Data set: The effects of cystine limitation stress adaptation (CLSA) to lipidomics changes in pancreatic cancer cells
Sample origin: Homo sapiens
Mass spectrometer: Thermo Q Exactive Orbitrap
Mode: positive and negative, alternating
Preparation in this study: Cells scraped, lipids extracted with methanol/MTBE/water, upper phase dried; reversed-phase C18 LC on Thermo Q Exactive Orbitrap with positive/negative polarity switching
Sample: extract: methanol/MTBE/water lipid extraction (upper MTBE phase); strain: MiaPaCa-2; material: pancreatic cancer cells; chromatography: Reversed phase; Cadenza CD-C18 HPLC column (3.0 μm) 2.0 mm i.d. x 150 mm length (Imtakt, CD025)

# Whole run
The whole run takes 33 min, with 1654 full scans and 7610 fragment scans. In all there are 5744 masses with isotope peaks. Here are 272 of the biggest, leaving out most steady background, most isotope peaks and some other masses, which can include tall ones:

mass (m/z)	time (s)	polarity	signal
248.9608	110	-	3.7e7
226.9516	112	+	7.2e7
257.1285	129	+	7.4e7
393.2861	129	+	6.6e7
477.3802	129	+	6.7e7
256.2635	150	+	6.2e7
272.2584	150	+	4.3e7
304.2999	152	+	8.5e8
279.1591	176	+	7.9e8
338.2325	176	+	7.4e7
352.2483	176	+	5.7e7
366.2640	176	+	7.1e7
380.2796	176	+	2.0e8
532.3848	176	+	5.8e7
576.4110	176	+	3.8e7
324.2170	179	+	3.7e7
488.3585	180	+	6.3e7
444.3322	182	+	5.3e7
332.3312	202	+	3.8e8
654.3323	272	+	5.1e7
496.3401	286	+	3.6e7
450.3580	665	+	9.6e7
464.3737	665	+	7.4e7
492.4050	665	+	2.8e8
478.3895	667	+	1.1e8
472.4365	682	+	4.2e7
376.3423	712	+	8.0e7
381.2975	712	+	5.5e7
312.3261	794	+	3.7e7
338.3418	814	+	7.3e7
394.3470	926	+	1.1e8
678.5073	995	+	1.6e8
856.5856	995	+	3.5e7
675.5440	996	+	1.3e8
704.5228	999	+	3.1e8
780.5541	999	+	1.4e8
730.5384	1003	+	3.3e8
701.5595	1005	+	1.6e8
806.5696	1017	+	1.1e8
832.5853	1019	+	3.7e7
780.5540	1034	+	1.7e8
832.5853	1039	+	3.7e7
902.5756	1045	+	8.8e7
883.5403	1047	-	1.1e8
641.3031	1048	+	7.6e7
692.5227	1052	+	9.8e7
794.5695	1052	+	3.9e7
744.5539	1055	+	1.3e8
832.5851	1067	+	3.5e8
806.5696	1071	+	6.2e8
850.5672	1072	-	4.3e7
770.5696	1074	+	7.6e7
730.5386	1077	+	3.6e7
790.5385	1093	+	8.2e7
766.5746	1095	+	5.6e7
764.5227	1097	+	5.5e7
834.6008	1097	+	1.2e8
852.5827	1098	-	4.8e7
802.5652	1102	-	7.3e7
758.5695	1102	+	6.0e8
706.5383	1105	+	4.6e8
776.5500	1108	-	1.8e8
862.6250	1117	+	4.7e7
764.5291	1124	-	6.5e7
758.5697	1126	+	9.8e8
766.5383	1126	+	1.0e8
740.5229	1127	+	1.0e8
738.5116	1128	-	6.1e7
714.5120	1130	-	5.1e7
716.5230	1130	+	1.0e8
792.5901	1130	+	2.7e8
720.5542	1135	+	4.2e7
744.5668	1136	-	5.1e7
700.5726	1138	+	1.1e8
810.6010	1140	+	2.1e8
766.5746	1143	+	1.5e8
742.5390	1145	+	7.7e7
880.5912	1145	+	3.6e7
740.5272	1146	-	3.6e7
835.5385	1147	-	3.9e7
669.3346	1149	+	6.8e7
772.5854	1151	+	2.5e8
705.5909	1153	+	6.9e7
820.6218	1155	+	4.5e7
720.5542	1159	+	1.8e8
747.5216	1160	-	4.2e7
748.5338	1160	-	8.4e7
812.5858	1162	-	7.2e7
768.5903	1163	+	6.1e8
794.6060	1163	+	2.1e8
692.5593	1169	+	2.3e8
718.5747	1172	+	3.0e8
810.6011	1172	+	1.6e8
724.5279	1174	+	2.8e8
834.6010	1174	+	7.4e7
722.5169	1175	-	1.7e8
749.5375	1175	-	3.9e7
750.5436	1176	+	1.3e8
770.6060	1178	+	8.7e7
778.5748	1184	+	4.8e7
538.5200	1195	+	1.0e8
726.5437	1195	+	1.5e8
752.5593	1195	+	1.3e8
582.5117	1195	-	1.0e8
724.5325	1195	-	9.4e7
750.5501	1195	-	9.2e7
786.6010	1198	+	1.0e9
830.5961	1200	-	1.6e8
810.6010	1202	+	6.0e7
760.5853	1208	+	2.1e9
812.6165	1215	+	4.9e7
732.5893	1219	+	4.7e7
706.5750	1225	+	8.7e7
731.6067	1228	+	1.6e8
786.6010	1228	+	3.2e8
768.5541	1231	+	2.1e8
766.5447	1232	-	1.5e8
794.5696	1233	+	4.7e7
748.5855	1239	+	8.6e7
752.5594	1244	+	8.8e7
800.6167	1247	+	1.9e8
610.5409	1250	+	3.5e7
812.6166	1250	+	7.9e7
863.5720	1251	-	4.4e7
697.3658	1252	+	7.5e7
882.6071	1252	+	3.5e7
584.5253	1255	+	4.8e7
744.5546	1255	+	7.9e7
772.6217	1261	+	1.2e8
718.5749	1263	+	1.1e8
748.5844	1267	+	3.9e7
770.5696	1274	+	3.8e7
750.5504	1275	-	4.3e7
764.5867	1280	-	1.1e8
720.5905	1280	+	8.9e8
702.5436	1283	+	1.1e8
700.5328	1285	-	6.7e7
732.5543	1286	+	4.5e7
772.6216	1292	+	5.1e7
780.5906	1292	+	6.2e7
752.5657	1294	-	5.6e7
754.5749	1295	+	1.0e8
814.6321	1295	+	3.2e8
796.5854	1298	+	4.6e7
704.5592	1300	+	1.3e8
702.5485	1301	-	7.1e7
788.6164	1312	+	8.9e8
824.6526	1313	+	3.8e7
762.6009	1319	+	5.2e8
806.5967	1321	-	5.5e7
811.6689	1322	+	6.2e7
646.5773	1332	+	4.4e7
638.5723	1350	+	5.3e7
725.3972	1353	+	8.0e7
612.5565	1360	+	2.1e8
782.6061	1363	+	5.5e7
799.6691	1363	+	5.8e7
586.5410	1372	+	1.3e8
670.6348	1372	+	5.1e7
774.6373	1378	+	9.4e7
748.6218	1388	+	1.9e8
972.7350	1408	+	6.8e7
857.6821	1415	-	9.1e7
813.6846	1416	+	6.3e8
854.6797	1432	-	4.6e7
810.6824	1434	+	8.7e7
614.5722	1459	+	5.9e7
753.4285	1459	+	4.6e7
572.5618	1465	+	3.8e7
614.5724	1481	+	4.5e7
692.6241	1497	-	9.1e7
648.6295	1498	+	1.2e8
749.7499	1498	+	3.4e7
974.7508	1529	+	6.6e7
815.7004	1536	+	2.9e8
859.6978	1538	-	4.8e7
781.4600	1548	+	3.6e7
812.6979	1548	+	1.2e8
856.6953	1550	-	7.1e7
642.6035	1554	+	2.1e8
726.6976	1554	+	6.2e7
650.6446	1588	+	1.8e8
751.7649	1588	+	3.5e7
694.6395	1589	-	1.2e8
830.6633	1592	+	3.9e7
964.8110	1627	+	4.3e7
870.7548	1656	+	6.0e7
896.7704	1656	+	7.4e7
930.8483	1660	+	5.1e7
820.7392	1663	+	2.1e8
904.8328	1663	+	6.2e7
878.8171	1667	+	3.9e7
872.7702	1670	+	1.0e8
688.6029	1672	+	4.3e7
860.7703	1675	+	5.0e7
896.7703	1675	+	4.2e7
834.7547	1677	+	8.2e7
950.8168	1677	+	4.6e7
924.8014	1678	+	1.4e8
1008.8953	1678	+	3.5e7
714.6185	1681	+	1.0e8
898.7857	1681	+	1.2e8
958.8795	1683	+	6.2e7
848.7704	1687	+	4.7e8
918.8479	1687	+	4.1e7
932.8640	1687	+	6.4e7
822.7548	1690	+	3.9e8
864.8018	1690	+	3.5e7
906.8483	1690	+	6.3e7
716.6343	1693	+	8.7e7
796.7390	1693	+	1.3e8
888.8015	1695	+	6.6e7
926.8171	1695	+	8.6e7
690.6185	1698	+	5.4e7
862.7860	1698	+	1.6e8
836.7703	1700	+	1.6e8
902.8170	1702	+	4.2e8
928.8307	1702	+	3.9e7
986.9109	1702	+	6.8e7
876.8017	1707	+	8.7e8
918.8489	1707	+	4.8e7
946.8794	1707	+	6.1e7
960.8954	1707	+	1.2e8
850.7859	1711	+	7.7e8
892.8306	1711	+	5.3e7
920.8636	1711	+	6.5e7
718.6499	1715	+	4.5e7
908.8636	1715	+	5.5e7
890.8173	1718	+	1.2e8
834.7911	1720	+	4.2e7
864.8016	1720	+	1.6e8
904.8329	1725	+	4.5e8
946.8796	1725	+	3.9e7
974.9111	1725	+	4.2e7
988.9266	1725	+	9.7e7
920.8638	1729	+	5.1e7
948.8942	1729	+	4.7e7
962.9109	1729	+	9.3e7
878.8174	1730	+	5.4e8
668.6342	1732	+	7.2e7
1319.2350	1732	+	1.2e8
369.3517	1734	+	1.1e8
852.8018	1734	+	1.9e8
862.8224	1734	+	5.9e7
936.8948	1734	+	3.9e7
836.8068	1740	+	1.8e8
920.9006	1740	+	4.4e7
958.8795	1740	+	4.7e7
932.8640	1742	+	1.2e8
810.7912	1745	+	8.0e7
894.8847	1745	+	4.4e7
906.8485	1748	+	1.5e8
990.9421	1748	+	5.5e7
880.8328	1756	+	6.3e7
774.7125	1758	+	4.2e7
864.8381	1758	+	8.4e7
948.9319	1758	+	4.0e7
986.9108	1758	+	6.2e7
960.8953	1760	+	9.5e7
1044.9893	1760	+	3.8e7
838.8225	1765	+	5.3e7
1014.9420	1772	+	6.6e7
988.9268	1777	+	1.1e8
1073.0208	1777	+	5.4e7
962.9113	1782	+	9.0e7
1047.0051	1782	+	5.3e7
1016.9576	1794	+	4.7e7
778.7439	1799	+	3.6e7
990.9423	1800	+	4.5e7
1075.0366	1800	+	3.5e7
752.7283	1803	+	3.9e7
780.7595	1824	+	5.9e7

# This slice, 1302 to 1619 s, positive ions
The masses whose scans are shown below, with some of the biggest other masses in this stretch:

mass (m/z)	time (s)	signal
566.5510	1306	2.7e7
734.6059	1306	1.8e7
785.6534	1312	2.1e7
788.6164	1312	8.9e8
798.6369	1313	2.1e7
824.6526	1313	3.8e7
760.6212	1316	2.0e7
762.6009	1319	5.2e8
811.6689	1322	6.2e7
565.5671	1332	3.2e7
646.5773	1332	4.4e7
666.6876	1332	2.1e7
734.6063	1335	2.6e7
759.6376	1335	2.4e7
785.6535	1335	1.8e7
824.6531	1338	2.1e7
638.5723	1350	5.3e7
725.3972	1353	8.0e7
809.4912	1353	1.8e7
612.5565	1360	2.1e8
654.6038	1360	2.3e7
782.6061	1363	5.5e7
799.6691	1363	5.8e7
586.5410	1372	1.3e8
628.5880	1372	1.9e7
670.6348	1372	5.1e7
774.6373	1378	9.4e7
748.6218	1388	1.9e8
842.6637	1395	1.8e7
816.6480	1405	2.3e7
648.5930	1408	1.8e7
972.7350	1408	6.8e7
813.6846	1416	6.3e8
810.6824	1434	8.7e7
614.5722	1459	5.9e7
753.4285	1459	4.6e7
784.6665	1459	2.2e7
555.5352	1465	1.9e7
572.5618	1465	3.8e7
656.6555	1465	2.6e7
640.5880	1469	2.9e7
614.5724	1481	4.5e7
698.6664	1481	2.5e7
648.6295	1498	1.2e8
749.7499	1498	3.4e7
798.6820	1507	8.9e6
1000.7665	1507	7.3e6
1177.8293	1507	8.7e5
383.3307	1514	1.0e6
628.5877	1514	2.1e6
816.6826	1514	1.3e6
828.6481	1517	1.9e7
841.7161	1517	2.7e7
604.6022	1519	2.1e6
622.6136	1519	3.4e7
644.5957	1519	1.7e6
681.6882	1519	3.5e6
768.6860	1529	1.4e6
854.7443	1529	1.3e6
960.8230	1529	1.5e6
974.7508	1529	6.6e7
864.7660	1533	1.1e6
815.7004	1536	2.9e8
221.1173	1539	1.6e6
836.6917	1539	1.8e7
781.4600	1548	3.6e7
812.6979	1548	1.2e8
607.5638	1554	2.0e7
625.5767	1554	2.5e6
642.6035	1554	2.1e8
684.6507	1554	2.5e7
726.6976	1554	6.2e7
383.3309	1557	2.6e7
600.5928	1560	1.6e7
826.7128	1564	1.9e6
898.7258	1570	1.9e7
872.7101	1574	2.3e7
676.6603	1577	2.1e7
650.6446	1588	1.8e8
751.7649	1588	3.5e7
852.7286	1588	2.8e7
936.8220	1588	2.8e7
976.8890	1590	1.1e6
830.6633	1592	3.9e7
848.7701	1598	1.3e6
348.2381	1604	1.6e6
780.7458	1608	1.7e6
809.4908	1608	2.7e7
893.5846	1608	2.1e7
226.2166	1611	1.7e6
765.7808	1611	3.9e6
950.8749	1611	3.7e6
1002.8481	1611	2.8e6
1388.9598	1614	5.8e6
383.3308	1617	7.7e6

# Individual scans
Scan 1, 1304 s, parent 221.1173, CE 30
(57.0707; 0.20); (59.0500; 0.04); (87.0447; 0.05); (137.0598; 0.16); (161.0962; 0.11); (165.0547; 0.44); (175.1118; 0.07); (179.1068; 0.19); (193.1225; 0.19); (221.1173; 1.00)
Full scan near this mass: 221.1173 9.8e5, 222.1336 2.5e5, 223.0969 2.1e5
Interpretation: Likely formula C13H16O3 ([M+H]+, ion C13H17O3+).
Assigned peaks: m/z 221.1173 precursor | m/z 193.1225 C12H17O2+ (CO lost) | m/z 179.1068 C11H15O2+ (C2H2O lost) | m/z 175.1118 C12H15O+ (CH2O2 lost) | m/z 165.0547 C9H9O3+ (C4H8 lost) | m/z 161.0962 C11H13O+ (C2H4O2 lost) | m/z 137.0598 C8H9O2+ (C5H8O lost) | m/z 87.0447 C4H7O2+ (C9H10O lost) | m/z 59.0500 C3H7O+ (C10H10O2 lost) | m/z 57.0707 C4H9+ (C9H8O3 lost)

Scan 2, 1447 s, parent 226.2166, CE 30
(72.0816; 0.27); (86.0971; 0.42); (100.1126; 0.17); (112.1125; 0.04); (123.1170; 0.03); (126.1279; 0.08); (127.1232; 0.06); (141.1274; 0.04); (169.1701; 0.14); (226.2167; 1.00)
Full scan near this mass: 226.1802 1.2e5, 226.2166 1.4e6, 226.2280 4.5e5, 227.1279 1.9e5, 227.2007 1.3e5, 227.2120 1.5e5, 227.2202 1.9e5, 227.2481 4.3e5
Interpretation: Likely formula C14H27NO ([M+H]+, ion C14H28NO+).
Assigned peaks: m/z 226.2167 precursor | m/z 141.1274 C9H17O+ (C5H11N lost) | m/z 126.1279 C8H16N+ (C6H12O lost) | m/z 123.1170 C9H15+ (C5H13NO lost) | m/z 112.1125 C7H14N+ (C7H14O lost) | m/z 100.1126 C6H14N+ (C8H14O lost) | m/z 86.0971 C5H12N+ (C9H16O lost) | m/z 72.0816 C4H10N+ (C10H18O lost)

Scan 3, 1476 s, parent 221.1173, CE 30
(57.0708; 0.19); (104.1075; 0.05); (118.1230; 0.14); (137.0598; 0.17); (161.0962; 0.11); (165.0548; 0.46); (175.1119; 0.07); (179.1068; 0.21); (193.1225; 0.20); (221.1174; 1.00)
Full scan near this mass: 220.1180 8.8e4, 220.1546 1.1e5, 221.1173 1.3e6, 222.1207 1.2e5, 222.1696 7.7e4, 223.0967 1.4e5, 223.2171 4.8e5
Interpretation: Likely formula C13H16O3 ([M+H]+, ion C13H17O3+).
Assigned peaks: m/z 221.1174 precursor | m/z 193.1225 C12H17O2+ (CO lost) | m/z 179.1068 C11H15O2+ (C2H2O lost) | m/z 175.1119 C12H15O+ (CH2O2 lost) | m/z 165.0548 C9H9O3+ (C4H8 lost) | m/z 161.0962 C11H13O+ (C2H4O2 lost) | m/z 137.0598 C8H9O2+ (C5H8O lost) | m/z 57.0708 C4H9+ (C9H8O3 lost)

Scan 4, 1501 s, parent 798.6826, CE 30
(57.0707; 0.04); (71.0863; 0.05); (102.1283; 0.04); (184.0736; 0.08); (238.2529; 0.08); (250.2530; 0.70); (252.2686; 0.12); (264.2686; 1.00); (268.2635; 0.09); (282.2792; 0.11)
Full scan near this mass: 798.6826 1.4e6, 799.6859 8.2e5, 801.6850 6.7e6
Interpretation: hexosylceramide; HexCer 41:1;O2; C47H91NO8; [M+H]+. Only the total of carbons and double bonds is known.
Assigned peaks: m/z 282.2792 C18H36NO+ | m/z 268.2635 C17H34NO+ | m/z 264.2686 C18H34N+ | m/z 252.2686 C17H34N+ | m/z 250.2530 C17H32N+ | m/z 238.2529 C16H32N+ | m/z 102.1283 C6H16N+ | m/z 71.0863 C5H11+

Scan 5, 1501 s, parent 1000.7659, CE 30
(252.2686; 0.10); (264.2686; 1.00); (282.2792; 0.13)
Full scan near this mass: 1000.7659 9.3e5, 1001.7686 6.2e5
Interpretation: Likely formula C56H105NO13 ([M+H]+, ion C56H106NO13+). Class: Sphingolipids.
Assigned peaks: m/z 282.2792 C18H36NO+ | m/z 264.2686 C18H34N+ | m/z 252.2686 C17H34N+

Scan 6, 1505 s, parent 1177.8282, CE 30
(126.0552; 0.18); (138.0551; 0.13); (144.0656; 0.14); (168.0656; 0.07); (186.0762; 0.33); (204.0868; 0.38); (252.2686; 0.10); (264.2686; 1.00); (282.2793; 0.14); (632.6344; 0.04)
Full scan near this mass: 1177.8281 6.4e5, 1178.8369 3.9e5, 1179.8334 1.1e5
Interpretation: Tentatively CCCCCCCCCCCCCC=CC(O)C(COC1OC(CO)C(OC2OC(CO)C(O)C(OC3OC(CO)C(O)C(O)C3NC(C)=O)C2O)C(O)C1O)NC(=O)CCCCCCCCCCCCCCCCCCCCCCC or a related isomer (C62H116N2O18, [M+H]+). Class: Sphingolipids.
Assigned peaks: m/z 282.2793 C18H36NO+ | m/z 264.2686 C18H34N+ | m/z 252.2686 C17H34N+ | m/z 204.0868 C8H14NO5+ | m/z 186.0762 C8H12NO4+ | m/z 168.0656 C8H10NO3+ | m/z 144.0656 C6H10NO3+ | m/z 138.0551 C7H8NO2+ | m/z 126.0552 C6H8NO2+
Structure candidates for C62H116N2O18 [M+H]+, most likely first: 0.21 CCCCCCCCCCCCCC=CC(O)C(COC1OC(CO)C(OC2OC(CO)C(O)C(OC3OC(CO)C(O)C(O)C3NC(C)=O)C2O)C(O)C1O)NC(=O)CCCCCCCCCCCCCCCCCCCCCCC | 0.11 GA2 d18:1/24:0, CCCCCCCCCCCCCC=CC(O)C(COC1OC(CO)C(OC2OC(CO)C(OC3OC(CO)C(O)C(O)C3NC(C)=O)C(O)C2O)C(O)C1O)NC(=O)CCCCCCCCCCCCCCCCCCCCCCC | 0.68 something else

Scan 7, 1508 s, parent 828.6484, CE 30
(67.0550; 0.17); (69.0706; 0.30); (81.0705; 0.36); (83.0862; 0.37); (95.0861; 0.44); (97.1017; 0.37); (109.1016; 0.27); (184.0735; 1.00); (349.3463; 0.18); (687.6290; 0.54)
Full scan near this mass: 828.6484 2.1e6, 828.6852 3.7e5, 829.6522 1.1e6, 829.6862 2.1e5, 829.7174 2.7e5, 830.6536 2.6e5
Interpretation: The ion is C47H91NO8P+. Class: Glycerophospholipids.
Assigned peaks: m/z 687.6290 C45H83O4+ (C2H8NO4P lost) | m/z 349.3463 C24H45O+ | m/z 184.0735 C5H15NO4P+ | m/z 109.1016 C8H13+ | m/z 97.1017 C7H13+ | m/z 95.0861 C7H11+ | m/z 83.0862 C6H11+ | m/z 81.0705 C6H9+ | m/z 69.0706 C5H9+ | m/z 67.0550 C5H7+

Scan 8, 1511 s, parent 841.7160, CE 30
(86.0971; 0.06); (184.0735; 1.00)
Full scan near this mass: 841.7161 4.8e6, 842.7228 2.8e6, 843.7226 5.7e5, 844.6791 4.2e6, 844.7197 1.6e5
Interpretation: Fragments are those of a sphingomyelin. Mass fits SM 44:2;O2, C49H97N2O6P, as [M+H]+. Sum composition; the individual chains are not resolved.
Assigned peaks: m/z 184.0735 C5H15NO4P+ | m/z 86.0971 C5H12N+

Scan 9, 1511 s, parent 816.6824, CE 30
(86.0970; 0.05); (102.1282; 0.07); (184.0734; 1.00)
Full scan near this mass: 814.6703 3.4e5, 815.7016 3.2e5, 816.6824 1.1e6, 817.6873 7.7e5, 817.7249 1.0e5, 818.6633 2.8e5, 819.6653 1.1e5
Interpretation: ether phosphatidylcholine; PC O-39:1; C47H94NO7P; [M+H]+. Only the total of carbons and double bonds is known.
Assigned peaks: m/z 184.0734 C5H15NO4P+ | m/z 102.1282 C6H16N+ | m/z 86.0970 C5H12N+

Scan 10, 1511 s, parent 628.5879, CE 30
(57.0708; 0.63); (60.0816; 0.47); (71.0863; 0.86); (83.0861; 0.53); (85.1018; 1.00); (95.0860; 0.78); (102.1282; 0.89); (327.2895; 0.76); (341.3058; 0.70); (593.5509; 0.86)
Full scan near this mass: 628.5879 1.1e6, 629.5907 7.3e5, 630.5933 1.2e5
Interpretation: The ion is C38H78NO5+. Class: Glycerolipids.
Assigned peaks: m/z 593.5509 C38H73O4+ (H2O + NH3 lost) | m/z 341.3058 C21H41O3+ | m/z 327.2895 C20H39O3+ | m/z 95.0860 C7H11+ | m/z 85.1018 C6H13+ | m/z 83.0861 C6H11+ | m/z 71.0863 C5H11+ | m/z 57.0708 C4H9+

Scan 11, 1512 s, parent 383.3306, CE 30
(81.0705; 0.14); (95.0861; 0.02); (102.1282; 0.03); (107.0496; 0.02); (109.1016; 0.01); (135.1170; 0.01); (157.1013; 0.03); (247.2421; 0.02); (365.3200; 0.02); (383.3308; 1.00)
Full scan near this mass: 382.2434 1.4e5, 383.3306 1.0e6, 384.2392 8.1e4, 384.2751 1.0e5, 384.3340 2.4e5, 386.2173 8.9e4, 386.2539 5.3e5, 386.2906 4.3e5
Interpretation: Tentatively 3,5-cholestadien-7-one, CC(C)CCCC(C)C1CCC2C3C(=O)C=C4C=CCCC4(C)C3CCC12C or a related isomer (C27H42O, [M+H]+). Class: Steroids and steroid derivatives.
Assigned peaks: m/z 383.3308 precursor | m/z 365.3200 C27H41+ (H2O lost) | m/z 247.2421 C18H31+ (C9H12O lost) | m/z 157.1013 C12H13+ | m/z 135.1170 C10H15+ | m/z 109.1016 C8H13+ | m/z 107.0496 C7H7O+ | m/z 95.0861 C7H11+ | m/z 81.0705 C6H9+
Structure candidates, most likely first: 0.31 3,5-cholestadien-7-one, CC(C)CCCC(C)C1CCC2C3C(=O)C=C4C=CCCC4(C)C3CCC12C as [M+H]+ | 0.13 CC(C)CCCC(C)C1CCC2C3=CC=C4CC(=O)CCC4(C)C3CCC21C as [M+H]+ | 0.04 7-Oxocholesterol, CC(C)CCCC(C)C1CCC2C3C(=O)C=C4CC(O)CCC4(C)C3CCC12C as [M+H-H2O]+ | 0.04 CC(C)CCCC(C)C1CCC2C3C(C=O)=C4C=CCCC4(C)C3CCC12C as [M+H]+ | 0.48 something else

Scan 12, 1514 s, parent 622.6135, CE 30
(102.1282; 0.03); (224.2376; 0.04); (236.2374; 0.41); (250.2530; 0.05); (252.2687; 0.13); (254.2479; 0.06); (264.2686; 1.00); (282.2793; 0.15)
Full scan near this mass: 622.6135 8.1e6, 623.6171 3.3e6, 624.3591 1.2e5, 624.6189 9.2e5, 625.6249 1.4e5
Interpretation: Level 3: Cer 40:1;O2 | C40H79NO3 | [M+H]+.
Assigned peaks: m/z 282.2793 C18H36NO+ | m/z 264.2686 C18H34N+ | m/z 254.2479 C16H32NO+ | m/z 252.2687 C17H34N+ | m/z 250.2530 C17H32N+ | m/z 236.2374 C16H30N+ | m/z 224.2376 C15H30N+

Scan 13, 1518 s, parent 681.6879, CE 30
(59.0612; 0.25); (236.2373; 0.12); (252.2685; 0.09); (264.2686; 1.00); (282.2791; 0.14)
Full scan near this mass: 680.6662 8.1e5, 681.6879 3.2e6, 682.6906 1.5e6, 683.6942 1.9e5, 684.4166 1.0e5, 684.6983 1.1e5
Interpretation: C43H89N2O3+ fits the precursor's mass; [M+H]+ of C43H88N2O3. Structure not assigned.
Assigned peaks: m/z 282.2791 C18H36NO+ | m/z 264.2686 C18H34N+ | m/z 252.2685 C17H34N+ | m/z 236.2373 C16H30N+ | m/z 59.0612 C2H7N2+

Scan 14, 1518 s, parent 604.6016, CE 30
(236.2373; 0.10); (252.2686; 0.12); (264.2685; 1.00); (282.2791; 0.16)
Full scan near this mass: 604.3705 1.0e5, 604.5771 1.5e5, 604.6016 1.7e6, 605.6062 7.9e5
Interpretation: Level 3: Cer 18:1;O2/22:0 | C40H79NO3 | [M+H-H2O]+. Double-bond positions are not determined.
Assigned peaks: m/z 282.2791 C18H36NO+ | m/z 264.2685 C18H34N+ | m/z 252.2686 C17H34N+ | m/z 236.2373 C16H30N+

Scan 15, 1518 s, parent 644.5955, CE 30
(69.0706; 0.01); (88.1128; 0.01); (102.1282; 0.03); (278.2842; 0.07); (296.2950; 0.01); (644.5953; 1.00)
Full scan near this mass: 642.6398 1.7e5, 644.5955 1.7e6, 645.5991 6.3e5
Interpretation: Comes out with scan 12, and the two masses fit one molecule, C40H79NO3, as [M+H]+ there and [M+Na]+ here. Lipid Cer 40:1;O2 (C40H79NO3, [M+Na]+); chains and positions are not fixed. This ion alone may not settle the call.
Assigned peaks: m/z 644.5953 precursor | m/z 296.2950 C19H38NO+ | m/z 278.2842 C19H36N+ | m/z 102.1282 C6H16N+ | m/z 88.1128 C5H14N+ | m/z 69.0706 C5H9+

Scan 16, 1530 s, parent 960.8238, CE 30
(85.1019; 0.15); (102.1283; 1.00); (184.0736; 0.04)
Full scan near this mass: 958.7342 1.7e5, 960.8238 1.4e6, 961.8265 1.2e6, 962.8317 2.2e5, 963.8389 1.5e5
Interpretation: Low-mass fragments fit 102.1283 C6H16N+, 85.1019 C6H13+.

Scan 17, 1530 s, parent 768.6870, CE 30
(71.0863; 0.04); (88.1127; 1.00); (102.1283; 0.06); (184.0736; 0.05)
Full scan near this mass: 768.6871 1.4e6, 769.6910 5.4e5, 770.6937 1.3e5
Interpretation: Low-mass fragments fit 102.1283 C6H16N+, 88.1127 C5H14N+.

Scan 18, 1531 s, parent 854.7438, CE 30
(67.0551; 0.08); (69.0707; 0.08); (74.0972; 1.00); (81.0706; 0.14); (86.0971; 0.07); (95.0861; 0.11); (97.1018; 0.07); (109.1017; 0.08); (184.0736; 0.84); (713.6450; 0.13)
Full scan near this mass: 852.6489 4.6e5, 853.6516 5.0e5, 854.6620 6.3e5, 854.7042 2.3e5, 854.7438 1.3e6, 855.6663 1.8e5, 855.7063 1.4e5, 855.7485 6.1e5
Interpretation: Low-mass fragments fit 109.1017 C8H13+, 97.1018 C7H13+, 95.0861 C7H11+, 86.0971 C5H12N+, 81.0706 C6H9+, 74.0972 C4H12N+, 69.0707 C5H9+.

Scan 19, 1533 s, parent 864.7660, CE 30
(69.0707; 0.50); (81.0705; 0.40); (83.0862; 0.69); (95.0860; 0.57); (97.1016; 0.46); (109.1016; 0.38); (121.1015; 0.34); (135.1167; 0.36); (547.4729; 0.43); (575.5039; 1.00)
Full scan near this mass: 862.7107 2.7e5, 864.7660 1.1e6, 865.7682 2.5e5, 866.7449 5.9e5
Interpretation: Low-mass fragments fit 135.1167 C10H15+, 121.1015 C9H13+, 109.1016 C8H13+, 97.1016 C7H13+, 95.0860 C7H11+, 83.0862 C6H11+, 81.0705 C6H9+, 69.0707 C5H9+.

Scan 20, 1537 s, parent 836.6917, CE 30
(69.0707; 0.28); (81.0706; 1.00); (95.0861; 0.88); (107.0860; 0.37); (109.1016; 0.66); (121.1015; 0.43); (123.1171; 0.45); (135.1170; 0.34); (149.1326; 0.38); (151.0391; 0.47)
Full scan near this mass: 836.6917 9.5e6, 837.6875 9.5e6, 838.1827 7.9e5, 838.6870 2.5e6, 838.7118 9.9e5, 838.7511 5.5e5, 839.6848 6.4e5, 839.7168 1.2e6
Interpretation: Low-mass fragments fit 149.1326 C11H17+, 135.1170 C10H15+, 123.1171 C9H15+, 121.1015 C9H13+, 109.1016 C8H13+, 107.0860 C8H11+, 95.0861 C7H11+, 81.0706 C6H9+, 69.0707 C5H9+.

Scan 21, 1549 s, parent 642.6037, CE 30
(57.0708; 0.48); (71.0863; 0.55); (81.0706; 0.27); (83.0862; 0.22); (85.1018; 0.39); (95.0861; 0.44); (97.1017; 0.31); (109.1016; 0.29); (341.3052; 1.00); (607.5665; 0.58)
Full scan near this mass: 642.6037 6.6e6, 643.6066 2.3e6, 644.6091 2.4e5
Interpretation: DG 18:0_18:0, C39H76O5, [M+NH4]+; diacylglycerol by its class-specific fragments.
Assigned peaks: m/z 607.5665 C39H75O4+ (H2O + NH3 lost) | m/z 341.3052 C21H41O3+ | m/z 109.1016 C8H13+ | m/z 97.1017 C7H13+ | m/z 95.0861 C7H11+ | m/z 85.1018 C6H13+ | m/z 83.0862 C6H11+ | m/z 81.0706 C6H9+ | m/z 71.0863 C5H11+ | m/z 57.0708 C4H9+

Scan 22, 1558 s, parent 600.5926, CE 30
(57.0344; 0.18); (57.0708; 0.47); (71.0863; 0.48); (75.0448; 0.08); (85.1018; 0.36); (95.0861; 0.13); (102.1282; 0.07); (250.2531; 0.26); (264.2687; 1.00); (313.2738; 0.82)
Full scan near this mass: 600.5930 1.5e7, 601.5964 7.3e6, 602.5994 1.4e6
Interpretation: The ion is C37H78NO4+.
Assigned peaks: m/z 313.2738 C19H37O3+ | m/z 264.2687 C18H34N+ | m/z 250.2531 C17H32N+ | m/z 95.0861 C7H11+ | m/z 85.1018 C6H13+ | m/z 75.0448 C3H7O2+ | m/z 71.0863 C5H11+ | m/z 57.0708 C4H9+ | m/z 57.0344 C3H5O+

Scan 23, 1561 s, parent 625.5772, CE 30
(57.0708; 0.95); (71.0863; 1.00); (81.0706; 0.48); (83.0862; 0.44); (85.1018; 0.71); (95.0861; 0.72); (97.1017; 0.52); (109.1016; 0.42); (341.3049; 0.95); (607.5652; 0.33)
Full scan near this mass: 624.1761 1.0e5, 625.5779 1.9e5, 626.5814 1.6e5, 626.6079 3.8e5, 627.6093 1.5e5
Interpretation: This mass peaks at the same time as that of scan 21, and together they fit one molecule, C39H76O5, as [M+NH4]+ there and [M+H]+ here. The ion is then C39H77O5+.
Assigned peaks: m/z 607.5652 C39H75O4+ (H2O lost) | m/z 341.3049 C21H41O3+ | m/z 109.1016 C8H13+ | m/z 97.1017 C7H13+ | m/z 95.0861 C7H11+ | m/z 85.1018 C6H13+ | m/z 83.0862 C6H11+ | m/z 81.0706 C6H9+ | m/z 71.0863 C5H11+ | m/z 57.0708 C4H9+

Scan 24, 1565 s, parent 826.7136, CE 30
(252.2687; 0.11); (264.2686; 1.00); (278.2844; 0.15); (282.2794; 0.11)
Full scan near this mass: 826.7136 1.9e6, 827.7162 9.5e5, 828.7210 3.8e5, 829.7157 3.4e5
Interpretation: [M+H]+ of HexCer 18:1;O2/25:0, C49H95NO8 (rule-based lipid annotation).
Assigned peaks: m/z 282.2794 C18H36NO+ | m/z 278.2844 C19H36N+ | m/z 264.2686 C18H34N+ | m/z 252.2687 C17H34N+

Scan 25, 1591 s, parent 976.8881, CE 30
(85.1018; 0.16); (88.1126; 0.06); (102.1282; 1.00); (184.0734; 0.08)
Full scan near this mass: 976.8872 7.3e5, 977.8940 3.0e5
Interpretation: Low-mass fragments fit 102.1282 C6H16N+, 88.1126 C5H14N+, 85.1018 C6H13+.

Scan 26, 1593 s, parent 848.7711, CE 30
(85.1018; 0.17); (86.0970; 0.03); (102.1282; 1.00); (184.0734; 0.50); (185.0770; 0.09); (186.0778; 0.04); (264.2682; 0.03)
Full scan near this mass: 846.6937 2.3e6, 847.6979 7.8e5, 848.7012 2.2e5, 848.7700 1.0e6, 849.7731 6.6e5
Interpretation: Low-mass fragments fit 102.1282 C6H16N+, 85.1018 C6H13+.

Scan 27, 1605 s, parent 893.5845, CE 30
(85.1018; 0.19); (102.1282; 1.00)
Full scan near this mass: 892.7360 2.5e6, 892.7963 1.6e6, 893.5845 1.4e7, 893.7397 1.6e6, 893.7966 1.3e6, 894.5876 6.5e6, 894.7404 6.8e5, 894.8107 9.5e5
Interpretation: Low-mass fragments fit 102.1282 C6H16N+, 85.1018 C6H13+.

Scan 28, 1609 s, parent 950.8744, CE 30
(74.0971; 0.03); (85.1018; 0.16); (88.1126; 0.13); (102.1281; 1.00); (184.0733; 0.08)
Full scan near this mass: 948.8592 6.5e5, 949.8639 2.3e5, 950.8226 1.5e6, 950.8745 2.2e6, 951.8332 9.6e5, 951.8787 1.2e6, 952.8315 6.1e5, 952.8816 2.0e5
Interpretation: Low-mass fragments fit 102.1281 C6H16N+, 88.1126 C5H14N+, 85.1018 C6H13+.

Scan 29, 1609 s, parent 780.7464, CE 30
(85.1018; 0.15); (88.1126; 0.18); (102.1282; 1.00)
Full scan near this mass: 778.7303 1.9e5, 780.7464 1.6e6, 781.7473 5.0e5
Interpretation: Low-mass fragments fit 102.1282 C6H16N+, 88.1126 C5H14N+, 85.1018 C6H13+.

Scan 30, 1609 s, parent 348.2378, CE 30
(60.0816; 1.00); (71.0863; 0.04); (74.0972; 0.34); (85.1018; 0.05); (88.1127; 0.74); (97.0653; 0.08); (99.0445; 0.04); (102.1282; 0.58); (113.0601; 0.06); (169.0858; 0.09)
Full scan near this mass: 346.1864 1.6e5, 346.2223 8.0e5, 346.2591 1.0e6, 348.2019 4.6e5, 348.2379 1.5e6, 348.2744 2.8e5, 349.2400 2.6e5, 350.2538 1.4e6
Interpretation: Tentative composition C17H34NO6+.
Assigned peaks: m/z 169.0858 C9H13O3+ | m/z 113.0601 C6H9O2+ | m/z 99.0445 C5H7O2+ | m/z 97.0653 C6H9O+ | m/z 85.1018 C6H13+

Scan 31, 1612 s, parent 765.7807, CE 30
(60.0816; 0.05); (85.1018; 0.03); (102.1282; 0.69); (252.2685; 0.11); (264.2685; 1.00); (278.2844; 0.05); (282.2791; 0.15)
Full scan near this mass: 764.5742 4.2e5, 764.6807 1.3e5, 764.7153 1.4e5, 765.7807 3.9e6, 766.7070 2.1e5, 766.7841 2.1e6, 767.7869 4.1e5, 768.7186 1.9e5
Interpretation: Likely formula C49H97NO3 ([M+NH4]+, ion C49H101N2O3+).
Assigned peaks: m/z 282.2791 C18H36NO+ | m/z 278.2844 C19H36N+ | m/z 264.2685 C18H34N+ | m/z 252.2685 C17H34N+ | m/z 102.1282 C6H16N+ | m/z 60.0816 C3H10N+

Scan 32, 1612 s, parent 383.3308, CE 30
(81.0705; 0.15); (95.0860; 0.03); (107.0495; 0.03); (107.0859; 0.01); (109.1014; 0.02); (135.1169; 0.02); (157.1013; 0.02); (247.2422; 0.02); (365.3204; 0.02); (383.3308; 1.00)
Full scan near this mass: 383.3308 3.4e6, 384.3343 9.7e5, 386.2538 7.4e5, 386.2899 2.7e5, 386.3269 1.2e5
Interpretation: Tentatively 3,5-cholestadien-7-one, CC(C)CCCC(C)C1CCC2C3C(=O)C=C4C=CCCC4(C)C3CCC12C or a related isomer (C27H42O, [M+H]+). Class: Steroids and steroid derivatives.
Assigned peaks: m/z 383.3308 precursor | m/z 365.3204 C27H41+ (H2O lost) | m/z 247.2422 C18H31+ (C9H12O lost) | m/z 157.1013 C12H13+ | m/z 135.1169 C10H15+ | m/z 109.1014 C8H13+ | m/z 107.0859 C8H11+ | m/z 107.0495 C7H7O+ | m/z 95.0860 C7H11+ | m/z 81.0705 C6H9+
Structure candidates for C27H42O [M+H]+, most likely first: 0.23 3,5-cholestadien-7-one, CC(C)CCCC(C)C1CCC2C3C(=O)C=C4C=CCCC4(C)C3CCC12C | 0.20 CC(C)CCCC(C)C1CCC2C3=CC=C4CC(=O)CCC4(C)C3CCC21C | 0.06 CC(C)CCCC(C)C1CCC2C3=CC(=O)C4CC=CCC4(C)C3CCC21C | 0.51 something else

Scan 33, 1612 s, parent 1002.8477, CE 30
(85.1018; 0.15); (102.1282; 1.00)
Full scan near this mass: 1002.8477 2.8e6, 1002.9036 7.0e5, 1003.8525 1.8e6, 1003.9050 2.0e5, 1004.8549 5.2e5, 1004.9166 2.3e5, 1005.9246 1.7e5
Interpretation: Low-mass fragments fit 102.1282 C6H16N+, 85.1018 C6H13+.

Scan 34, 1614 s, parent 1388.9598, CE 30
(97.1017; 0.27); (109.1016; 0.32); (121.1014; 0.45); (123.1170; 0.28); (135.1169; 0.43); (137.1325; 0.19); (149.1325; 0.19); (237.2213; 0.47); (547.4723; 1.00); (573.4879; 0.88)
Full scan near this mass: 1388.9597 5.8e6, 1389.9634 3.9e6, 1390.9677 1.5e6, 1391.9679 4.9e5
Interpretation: Low-mass fragments fit 149.1325 C11H17+, 137.1325 C10H17+, 135.1169 C10H15+, 123.1170 C9H15+, 121.1014 C9H13+, 109.1016 C8H13+, 97.1017 C7H13+.

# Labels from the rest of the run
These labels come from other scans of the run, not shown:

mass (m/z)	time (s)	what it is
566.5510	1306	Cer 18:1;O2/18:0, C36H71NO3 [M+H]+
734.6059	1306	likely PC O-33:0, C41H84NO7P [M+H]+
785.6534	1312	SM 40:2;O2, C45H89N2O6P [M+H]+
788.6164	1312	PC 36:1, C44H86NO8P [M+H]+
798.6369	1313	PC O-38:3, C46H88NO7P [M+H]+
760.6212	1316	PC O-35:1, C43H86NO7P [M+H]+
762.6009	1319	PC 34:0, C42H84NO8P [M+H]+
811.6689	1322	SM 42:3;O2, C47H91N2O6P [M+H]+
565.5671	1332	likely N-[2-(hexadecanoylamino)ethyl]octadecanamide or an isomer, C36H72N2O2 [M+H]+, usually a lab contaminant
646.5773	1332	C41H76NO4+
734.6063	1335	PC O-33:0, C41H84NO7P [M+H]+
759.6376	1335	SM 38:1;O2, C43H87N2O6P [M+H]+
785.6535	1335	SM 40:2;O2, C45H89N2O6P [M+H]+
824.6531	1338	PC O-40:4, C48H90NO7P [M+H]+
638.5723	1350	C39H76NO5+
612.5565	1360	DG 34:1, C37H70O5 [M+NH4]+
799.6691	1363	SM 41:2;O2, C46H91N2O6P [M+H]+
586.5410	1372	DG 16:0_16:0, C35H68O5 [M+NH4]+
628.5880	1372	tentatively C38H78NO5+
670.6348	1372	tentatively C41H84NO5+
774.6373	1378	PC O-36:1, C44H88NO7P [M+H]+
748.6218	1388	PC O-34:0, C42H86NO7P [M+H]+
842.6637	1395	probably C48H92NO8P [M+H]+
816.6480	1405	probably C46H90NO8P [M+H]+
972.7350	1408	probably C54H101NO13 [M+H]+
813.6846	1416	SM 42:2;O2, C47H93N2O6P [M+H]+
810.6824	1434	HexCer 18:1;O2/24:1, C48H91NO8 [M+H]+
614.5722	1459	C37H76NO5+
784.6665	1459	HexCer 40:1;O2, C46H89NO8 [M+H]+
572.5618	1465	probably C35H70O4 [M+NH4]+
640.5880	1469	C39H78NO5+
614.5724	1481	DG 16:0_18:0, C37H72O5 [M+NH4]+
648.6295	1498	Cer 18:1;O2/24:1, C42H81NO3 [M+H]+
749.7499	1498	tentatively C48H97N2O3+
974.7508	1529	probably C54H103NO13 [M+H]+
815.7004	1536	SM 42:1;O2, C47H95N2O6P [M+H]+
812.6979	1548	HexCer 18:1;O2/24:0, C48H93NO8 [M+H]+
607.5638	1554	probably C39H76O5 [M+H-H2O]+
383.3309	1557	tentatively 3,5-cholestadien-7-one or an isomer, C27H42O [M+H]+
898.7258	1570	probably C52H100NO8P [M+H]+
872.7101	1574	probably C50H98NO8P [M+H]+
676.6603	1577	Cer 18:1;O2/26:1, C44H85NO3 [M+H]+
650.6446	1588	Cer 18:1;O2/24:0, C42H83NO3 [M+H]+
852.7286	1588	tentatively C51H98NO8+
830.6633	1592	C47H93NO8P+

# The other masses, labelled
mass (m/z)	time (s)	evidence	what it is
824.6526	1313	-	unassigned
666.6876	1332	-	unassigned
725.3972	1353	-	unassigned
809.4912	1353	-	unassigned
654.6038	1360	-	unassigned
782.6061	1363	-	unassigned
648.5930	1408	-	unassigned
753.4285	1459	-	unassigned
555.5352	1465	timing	probably [M+H]+ of the molecule that gives 572.5618 (C35H70O4)
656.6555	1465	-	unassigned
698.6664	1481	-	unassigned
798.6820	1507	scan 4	HexCer 41:1;O2, C47H91NO8 [M+H]+
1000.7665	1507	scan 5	probably C56H105NO13 [M+H]+
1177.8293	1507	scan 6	tentatively CCCCCCCCCCCCCC=CC(O)C(COC1OC(CO)C(OC2OC(CO)C(O)C(OC3OC(CO)C(O)C(O)C3NC(C)=O)C2O)C(O)C1O)NC(=O)CCCCCCCCCCCCCCCCCCCCCCC or an isomer, C62H116N2O18 [M+H]+
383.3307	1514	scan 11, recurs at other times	tentatively 3,5-cholestadien-7-one or an isomer, C27H42O [M+H]+ (perhaps background, or a peak's tail)
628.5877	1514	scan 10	C38H78NO5+
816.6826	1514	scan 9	PC O-39:1, C47H94NO7P [M+H]+
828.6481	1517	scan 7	C47H91NO8P+
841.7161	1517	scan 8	SM 44:2;O2, C49H97N2O6P [M+H]+
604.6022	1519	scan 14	Cer 18:1;O2/22:0, C40H79NO3 [M+H-H2O]+
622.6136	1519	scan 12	Cer 40:1;O2, C40H79NO3 [M+H]+
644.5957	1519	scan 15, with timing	probably [M+Na]+ of the molecule that gives 622.6136 (Cer 40:1;O2)
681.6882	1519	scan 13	probably C43H88N2O3 [M+H]+
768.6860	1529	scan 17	unassigned
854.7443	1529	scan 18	unassigned
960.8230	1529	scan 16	unassigned
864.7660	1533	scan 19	unassigned
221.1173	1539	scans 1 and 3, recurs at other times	probably C13H16O3 [M+H]+ (perhaps background, or a peak's tail)
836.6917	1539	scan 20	unassigned
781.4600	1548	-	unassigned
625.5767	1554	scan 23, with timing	probably [M+H]+ of the molecule that gives 642.6035 (DG 18:0_18:0)
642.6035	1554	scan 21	DG 18:0_18:0, C39H76O5 [M+NH4]+
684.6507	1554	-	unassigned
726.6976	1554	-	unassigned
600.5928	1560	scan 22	C37H78NO4+
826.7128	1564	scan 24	HexCer 18:1;O2/25:0, C49H95NO8 [M+H]+
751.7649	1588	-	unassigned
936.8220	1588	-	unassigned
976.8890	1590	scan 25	unassigned
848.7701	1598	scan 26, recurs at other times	unassigned (perhaps background, or a peak's tail)
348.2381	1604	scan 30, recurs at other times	tentatively C17H34NO6+ (perhaps background, or a peak's tail)
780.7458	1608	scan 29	unassigned
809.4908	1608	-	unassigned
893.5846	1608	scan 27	unassigned
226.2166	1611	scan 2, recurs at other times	probably C14H27NO [M+H]+ (perhaps background, or a peak's tail)
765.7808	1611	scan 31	probably C49H97NO3 [M+NH4]+
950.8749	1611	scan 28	unassigned
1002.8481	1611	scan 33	unassigned
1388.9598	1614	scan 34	unassigned
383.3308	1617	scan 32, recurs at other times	tentatively 3,5-cholestadien-7-one or an isomer, C27H42O [M+H]+ (perhaps background, or a peak's tail)

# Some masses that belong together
- At 1465 s, 2 masses probably come from one molecule, C35H70O4: 572.5618 [M+NH4]+ and 555.5352 [M+H]+.
- At 1519 s, 2 masses probably come from one molecule, Cer 40:1;O2 (C40H79NO3): 622.6136 [M+H]+ and 644.5957 [M+Na]+.
- At 1554 s, 2 masses probably come from one molecule, DG 18:0_18:0 (C39H76O5): 642.6035 [M+NH4]+ and 625.5767 [M+H]+.